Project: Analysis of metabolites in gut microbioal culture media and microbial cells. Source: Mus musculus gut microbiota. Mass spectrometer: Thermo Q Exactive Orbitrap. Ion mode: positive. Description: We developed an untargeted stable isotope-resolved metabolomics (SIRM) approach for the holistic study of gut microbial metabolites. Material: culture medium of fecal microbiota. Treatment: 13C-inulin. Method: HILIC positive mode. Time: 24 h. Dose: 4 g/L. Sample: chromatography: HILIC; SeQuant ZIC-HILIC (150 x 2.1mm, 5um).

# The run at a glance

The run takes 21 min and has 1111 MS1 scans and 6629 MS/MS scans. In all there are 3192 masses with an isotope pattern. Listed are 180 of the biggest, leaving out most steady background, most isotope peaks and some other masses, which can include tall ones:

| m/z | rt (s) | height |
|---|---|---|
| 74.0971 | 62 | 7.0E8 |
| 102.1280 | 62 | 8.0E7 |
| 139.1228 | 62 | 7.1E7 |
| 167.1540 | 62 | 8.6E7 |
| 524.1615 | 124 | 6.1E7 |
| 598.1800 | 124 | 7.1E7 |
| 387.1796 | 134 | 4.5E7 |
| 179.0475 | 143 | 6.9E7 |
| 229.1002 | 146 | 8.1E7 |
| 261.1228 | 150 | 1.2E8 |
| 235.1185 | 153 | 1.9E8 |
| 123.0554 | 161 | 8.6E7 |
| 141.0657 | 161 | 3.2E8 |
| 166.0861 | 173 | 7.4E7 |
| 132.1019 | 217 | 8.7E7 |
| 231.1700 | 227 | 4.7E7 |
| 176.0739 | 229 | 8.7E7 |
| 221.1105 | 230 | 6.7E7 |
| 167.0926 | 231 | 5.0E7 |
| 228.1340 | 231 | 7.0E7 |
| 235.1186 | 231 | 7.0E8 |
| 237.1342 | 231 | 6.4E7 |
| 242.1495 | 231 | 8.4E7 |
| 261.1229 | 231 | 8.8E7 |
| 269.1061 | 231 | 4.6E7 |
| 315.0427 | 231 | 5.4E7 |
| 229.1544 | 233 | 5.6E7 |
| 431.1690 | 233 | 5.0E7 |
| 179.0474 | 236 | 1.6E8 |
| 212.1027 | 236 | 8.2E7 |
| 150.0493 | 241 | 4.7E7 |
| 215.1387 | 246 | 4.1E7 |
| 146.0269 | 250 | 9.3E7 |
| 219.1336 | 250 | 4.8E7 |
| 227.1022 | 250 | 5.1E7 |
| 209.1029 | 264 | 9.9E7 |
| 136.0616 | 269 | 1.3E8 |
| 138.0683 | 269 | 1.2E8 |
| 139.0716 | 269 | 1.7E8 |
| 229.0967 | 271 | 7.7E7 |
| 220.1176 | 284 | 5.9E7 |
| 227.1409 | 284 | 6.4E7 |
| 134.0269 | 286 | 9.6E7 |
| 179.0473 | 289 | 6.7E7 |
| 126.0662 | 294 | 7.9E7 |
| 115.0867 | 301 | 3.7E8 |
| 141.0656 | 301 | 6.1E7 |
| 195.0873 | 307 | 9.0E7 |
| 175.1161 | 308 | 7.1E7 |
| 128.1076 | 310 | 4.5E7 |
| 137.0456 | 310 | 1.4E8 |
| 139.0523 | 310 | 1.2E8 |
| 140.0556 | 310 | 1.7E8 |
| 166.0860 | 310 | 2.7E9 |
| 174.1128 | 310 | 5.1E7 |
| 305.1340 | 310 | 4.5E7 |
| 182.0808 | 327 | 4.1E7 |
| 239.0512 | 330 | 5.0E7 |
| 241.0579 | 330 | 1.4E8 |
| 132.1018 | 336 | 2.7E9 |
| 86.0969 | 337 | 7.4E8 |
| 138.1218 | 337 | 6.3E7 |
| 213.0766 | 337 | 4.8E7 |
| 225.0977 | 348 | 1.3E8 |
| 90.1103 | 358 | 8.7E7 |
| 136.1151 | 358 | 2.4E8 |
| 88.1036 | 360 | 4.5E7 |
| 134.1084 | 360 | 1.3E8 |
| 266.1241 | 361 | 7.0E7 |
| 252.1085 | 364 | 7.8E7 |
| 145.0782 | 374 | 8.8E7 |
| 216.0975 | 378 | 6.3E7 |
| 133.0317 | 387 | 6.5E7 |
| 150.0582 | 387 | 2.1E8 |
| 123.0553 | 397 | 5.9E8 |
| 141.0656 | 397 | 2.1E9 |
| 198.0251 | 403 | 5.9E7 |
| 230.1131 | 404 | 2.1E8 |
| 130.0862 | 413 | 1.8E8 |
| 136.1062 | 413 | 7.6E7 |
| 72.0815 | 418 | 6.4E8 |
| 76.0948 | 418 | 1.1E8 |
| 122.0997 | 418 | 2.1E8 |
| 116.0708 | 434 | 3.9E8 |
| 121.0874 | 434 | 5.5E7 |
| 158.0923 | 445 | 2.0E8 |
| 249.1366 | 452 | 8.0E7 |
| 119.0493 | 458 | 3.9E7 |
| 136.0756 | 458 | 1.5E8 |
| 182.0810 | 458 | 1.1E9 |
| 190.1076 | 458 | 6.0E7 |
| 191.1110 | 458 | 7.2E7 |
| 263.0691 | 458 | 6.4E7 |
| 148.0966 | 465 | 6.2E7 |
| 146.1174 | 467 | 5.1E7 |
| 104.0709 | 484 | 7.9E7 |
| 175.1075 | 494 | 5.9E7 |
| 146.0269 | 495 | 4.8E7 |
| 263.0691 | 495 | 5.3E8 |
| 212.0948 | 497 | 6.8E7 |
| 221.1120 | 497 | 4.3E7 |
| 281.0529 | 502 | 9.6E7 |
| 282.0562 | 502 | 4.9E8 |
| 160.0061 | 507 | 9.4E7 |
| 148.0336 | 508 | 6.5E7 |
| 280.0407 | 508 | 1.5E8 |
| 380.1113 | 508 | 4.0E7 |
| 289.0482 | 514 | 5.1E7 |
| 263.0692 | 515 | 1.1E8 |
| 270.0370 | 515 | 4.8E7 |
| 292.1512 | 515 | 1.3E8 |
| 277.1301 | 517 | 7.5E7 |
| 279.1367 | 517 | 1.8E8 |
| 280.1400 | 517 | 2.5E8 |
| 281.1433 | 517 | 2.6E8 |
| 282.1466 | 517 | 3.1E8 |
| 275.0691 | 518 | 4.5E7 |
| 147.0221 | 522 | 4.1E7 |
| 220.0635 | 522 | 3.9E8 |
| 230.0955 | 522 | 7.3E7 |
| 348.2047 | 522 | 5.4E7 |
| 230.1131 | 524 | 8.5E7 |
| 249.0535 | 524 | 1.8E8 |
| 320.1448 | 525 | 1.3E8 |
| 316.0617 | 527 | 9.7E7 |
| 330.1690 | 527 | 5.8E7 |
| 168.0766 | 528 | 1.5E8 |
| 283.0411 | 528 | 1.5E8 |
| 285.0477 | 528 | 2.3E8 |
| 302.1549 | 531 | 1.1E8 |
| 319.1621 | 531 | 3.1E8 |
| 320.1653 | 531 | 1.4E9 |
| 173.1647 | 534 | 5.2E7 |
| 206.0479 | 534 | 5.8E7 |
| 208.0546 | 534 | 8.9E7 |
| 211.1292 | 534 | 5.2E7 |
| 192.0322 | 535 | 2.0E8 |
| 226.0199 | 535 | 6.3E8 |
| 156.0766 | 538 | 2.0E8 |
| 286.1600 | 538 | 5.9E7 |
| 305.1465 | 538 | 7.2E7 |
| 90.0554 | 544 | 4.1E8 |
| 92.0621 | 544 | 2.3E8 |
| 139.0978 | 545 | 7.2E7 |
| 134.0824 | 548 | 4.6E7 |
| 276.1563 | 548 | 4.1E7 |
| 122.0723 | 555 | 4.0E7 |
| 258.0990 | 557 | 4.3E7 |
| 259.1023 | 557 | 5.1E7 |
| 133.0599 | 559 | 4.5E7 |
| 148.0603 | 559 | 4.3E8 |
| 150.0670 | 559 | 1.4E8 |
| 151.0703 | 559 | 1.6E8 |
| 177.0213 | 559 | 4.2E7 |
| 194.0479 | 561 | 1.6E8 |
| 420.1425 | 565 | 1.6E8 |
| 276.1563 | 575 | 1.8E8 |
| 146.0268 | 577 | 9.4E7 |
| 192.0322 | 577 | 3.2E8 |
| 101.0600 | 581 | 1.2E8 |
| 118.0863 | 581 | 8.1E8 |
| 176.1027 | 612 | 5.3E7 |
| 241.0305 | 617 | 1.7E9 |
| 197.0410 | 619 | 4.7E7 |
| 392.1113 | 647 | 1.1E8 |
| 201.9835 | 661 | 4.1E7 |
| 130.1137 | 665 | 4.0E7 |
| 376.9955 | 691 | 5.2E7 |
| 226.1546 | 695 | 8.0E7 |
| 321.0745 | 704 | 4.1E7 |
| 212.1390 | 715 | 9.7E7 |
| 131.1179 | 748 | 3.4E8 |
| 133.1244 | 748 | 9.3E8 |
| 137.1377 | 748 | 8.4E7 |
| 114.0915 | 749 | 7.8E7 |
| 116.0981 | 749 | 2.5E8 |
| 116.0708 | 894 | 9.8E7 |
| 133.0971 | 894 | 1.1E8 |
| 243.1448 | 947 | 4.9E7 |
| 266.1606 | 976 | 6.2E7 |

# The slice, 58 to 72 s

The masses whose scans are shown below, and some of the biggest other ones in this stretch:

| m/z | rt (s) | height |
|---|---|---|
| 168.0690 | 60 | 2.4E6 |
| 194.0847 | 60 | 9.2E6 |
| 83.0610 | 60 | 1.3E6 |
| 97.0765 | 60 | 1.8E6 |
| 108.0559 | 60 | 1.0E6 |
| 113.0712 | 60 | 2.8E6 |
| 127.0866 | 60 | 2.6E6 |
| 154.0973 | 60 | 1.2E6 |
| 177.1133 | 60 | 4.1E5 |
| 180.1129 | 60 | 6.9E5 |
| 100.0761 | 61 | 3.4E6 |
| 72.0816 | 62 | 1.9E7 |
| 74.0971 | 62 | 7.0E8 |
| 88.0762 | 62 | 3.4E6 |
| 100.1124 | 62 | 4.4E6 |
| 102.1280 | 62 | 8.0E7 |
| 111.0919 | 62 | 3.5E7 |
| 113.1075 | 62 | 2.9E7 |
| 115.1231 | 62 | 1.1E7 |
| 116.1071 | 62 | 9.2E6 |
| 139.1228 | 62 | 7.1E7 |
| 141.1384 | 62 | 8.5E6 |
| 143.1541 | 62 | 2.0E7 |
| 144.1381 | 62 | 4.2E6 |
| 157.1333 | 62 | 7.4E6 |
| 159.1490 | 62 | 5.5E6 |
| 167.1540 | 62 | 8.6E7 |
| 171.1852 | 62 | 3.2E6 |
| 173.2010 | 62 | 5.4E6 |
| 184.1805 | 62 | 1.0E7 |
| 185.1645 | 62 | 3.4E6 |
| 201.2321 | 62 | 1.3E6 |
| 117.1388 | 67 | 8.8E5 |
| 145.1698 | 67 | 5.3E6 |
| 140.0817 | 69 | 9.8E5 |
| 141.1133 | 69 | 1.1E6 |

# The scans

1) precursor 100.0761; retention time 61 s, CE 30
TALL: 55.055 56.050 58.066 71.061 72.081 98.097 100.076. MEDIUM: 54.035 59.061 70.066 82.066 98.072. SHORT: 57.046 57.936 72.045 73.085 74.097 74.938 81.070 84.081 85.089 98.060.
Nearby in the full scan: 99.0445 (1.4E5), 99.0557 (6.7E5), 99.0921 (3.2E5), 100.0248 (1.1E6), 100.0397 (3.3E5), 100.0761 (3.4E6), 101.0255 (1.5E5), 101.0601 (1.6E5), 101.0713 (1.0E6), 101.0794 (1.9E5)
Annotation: Assigned product ions: 72.081 C4H10N+, 55.055 C4H7+. Ion formula C5H10NO+; adduct and structure open.

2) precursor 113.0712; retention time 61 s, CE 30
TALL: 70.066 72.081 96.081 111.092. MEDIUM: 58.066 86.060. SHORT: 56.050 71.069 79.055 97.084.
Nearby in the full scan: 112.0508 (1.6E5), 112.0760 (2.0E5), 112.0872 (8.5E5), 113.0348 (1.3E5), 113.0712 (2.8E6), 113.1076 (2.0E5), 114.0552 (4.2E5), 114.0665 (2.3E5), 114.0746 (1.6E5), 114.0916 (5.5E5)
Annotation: Neutral losses: HNCO to 70.066. By mass alone: 86.060 C4H8NO+, 70.066 C4H8N+. Often a marker: 70.066 (proline immonium); isomers are possible.

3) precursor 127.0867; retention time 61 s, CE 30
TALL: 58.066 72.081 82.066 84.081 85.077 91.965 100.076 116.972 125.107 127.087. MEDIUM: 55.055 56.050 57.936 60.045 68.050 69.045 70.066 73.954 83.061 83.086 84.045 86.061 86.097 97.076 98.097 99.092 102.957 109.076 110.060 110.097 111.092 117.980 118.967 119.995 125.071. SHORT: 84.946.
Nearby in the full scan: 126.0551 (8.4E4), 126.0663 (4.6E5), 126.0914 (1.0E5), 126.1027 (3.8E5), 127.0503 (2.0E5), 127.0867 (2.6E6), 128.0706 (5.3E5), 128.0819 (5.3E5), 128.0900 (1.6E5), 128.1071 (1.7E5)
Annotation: Ion C6H11N2O+, likely [M+H]+ of C6H10N2O; structure open.

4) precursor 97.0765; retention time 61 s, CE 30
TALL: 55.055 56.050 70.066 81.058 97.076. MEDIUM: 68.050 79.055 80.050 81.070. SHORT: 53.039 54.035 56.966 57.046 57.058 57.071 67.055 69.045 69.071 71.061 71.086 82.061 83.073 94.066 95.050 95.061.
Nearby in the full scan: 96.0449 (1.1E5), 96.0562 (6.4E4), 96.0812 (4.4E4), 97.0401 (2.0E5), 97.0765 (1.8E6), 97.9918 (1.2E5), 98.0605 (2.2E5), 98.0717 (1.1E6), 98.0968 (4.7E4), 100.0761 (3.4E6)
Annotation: Neutral losses: NH3 to 80.050, HCN to 70.066, C2H4 to 69.045. By mass alone: 95.061 C5H7N2+, 80.050 C5H6N+, 70.066 C4H8N+, 69.071 C5H9+, 69.045 C3H5N2+. Often a marker: 70.066 (proline immonium); isomers are possible.

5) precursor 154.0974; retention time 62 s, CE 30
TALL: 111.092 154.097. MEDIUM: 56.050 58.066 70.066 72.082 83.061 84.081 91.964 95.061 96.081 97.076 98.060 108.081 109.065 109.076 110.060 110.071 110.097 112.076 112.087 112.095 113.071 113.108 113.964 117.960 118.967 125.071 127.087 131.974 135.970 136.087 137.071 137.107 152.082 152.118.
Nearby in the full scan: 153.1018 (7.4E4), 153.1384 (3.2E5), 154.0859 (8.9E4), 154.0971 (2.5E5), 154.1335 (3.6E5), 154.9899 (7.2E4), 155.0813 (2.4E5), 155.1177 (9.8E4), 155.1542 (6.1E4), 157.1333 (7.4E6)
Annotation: Ion C7H12N3O+, likely [M+H]+ of C7H11N3O; structure open. The spectrum may be mixed.
Structure candidates for C7H11N3O [M+H]+, most likely first: N-Acetylhistamine, CC(=O)NCCc1c[nH]cn1, p=44%; other, p=56%

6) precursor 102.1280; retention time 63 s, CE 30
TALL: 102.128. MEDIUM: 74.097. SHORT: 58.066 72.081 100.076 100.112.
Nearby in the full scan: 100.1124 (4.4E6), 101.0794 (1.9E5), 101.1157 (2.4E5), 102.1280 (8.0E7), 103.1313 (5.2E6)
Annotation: Fragment formulas: 74.097 C4H12N+, 72.081 C4H10N+, 58.066 C3H8N+. Ion C6H16N+, likely [M+H]+ of C6H15N; structure open.
Structure candidates for C6H15N [M+H]+, most likely first: Triethylamine, CCN(CC)CC, p=41%; hexylamine, CCCCCCN, p=22%; methanidyl(pentan-2-yl)azanium, [CH2-][NH2+]C(C)CCC, p=4%; other, p=33%

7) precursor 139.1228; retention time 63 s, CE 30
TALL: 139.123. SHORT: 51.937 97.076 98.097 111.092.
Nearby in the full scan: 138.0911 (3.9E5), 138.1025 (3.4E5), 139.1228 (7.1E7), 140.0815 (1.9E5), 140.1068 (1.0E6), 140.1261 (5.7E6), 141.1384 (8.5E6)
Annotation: Assigned ions: 111.092 C6H11N2+, 98.097 C6H12N+, 97.076 C5H9N2+. Ion C8H15N2+, likely [M+H]+ of C8H14N2; structure open.

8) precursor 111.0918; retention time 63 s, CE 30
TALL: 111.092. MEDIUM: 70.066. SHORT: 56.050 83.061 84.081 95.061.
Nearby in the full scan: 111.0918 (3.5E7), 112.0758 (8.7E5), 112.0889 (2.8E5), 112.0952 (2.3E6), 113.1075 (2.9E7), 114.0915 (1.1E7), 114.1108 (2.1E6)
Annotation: Elutes with scan 7, whose fragments include this mass, so it may be a piece formed before the scan. Without that clue: Ion formula C6H11N2+; adduct and structure open.

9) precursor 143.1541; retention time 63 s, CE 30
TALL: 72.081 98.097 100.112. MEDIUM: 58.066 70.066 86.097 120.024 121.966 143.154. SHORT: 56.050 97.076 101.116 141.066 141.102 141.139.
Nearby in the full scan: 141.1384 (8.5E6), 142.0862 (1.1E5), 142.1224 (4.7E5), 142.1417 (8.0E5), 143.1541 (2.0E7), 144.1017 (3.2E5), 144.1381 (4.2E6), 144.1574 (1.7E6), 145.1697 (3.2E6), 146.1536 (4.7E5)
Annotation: Ion formula C8H19N2+; adduct and structure open.

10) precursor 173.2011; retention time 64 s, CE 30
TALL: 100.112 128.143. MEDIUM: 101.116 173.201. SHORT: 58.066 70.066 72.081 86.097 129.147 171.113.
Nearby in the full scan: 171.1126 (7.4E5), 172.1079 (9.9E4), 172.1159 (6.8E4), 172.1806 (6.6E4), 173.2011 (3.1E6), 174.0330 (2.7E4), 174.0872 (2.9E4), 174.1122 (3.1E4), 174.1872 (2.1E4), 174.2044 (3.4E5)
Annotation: Ion C10H25N2+, likely [M+H]+ of C10H24N2; structure open. Class: Organonitrogen compounds.
Structure candidates for C10H24N2 [M+H]+, most likely first: 1-N,1-N,3-N-triethylbutane-1,3-diamine, CCNC(C)CCN(CC)CC, p=14%; other, p=86%

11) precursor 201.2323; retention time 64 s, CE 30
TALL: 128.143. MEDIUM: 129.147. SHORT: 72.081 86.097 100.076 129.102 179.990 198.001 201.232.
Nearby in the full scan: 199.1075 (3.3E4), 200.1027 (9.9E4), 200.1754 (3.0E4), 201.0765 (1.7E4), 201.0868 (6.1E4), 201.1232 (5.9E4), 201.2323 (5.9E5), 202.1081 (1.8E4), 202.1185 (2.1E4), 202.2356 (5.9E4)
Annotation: Ion C12H29N2+, likely [M+H]+ of C12H28N2; structure open.
Structure candidates for C12H28N2 [M+H]+, most likely first: N,N,N',N'-tetraethylbutane-1,4-diamine, CCN(CC)CCCCN(CC)CC, p=41%; other, p=59%

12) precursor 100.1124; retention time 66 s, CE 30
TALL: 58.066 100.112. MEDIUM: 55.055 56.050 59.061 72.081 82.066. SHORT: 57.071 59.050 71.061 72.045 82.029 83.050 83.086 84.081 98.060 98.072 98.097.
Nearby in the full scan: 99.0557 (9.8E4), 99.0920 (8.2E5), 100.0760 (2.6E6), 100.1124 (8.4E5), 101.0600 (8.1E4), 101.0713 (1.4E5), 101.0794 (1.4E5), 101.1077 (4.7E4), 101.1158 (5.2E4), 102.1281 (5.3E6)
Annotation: Elutes with scan 10, whose fragments include this mass, so it may be a piece broken off in the ion source. From this scan alone: Ion formula C6H14N+; adduct and structure open. May be an in-source fragment.

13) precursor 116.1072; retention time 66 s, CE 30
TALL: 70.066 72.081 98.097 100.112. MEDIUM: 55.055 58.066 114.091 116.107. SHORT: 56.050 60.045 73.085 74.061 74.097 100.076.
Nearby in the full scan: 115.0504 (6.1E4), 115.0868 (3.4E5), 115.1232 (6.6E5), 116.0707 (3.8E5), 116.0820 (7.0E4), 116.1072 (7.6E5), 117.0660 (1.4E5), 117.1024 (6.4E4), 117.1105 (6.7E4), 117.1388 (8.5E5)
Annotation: Peaks explained: 72.081 C4H10N+, 70.066 C4H8N+. Ion formula C6H14NO+; adduct and structure open.

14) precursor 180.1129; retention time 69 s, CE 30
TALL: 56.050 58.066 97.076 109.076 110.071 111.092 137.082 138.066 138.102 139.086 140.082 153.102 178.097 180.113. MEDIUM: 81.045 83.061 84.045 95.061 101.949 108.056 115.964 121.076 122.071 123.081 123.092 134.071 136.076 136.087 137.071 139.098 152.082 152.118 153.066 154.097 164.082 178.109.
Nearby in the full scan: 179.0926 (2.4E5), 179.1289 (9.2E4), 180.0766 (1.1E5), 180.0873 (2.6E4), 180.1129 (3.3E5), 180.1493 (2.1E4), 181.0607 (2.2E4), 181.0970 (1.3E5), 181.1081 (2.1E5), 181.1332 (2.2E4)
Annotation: Tentative composition C9H14N3O+.

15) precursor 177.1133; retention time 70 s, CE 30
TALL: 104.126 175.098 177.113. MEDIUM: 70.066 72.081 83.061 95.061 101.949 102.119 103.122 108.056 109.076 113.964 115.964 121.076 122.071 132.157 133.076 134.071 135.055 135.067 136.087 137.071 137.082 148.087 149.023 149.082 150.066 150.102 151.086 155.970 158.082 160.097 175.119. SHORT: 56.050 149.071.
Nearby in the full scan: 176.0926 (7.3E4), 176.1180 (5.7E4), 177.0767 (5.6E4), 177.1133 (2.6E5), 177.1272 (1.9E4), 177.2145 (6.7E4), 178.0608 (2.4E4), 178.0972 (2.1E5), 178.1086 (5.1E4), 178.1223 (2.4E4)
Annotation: Tentative composition C9H13N4+. This spectrum alone may not be enough to confirm it.

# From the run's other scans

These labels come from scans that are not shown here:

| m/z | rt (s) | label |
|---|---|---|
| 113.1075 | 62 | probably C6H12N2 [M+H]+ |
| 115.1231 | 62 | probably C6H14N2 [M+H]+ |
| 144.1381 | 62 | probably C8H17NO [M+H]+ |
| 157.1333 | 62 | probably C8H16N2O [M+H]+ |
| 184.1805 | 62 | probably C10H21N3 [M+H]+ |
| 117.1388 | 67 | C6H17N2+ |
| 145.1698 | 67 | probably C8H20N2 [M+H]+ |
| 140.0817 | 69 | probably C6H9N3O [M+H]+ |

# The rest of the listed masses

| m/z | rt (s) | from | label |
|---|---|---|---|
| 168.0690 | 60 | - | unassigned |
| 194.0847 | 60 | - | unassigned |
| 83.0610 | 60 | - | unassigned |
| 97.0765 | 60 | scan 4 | unassigned |
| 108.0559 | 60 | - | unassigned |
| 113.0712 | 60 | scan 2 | unassigned |
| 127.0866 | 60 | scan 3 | probably C6H10N2O [M+H]+ |
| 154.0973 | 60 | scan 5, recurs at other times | probably C7H11N3O [M+H]+ (the spectrum may be mixed) (perhaps background, or a peak's tail) |
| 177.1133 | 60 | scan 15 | tentatively C9H13N4+ |
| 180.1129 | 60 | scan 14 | tentatively C9H14N3O+ |
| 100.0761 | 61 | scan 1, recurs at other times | C5H10NO+ (perhaps background, or a peak's tail) |
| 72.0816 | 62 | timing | probably an in-source fragment of the molecule that gives 102.1280 (C6H15N) |
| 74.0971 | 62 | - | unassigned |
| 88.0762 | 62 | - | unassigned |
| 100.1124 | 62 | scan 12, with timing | C6H14N+, probably an in-source fragment of the molecule that gives 173.2010 (C10H24N2) |
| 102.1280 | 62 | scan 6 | probably C6H15N [M+H]+ |
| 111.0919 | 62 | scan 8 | C6H11N2+ |
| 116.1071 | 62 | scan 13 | C6H14NO+ |
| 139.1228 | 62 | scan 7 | probably C8H14N2 [M+H]+ |
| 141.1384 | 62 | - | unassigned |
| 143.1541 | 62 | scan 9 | C8H19N2+ |
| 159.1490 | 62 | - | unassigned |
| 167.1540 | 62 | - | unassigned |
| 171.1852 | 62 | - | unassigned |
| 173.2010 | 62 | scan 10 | probably C10H24N2 [M+H]+ |
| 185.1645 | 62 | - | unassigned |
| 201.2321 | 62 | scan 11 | probably C12H28N2 [M+H]+ |
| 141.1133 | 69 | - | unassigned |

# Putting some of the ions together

- At 62 s, 2 masses probably come from one molecule, C6H15N: 102.1280 [M+H]+ and 72.0816 fragment.
- At 62 s, 2 masses probably come from one molecule, C10H24N2: 173.2010 [M+H]+ and 100.1124 fragment.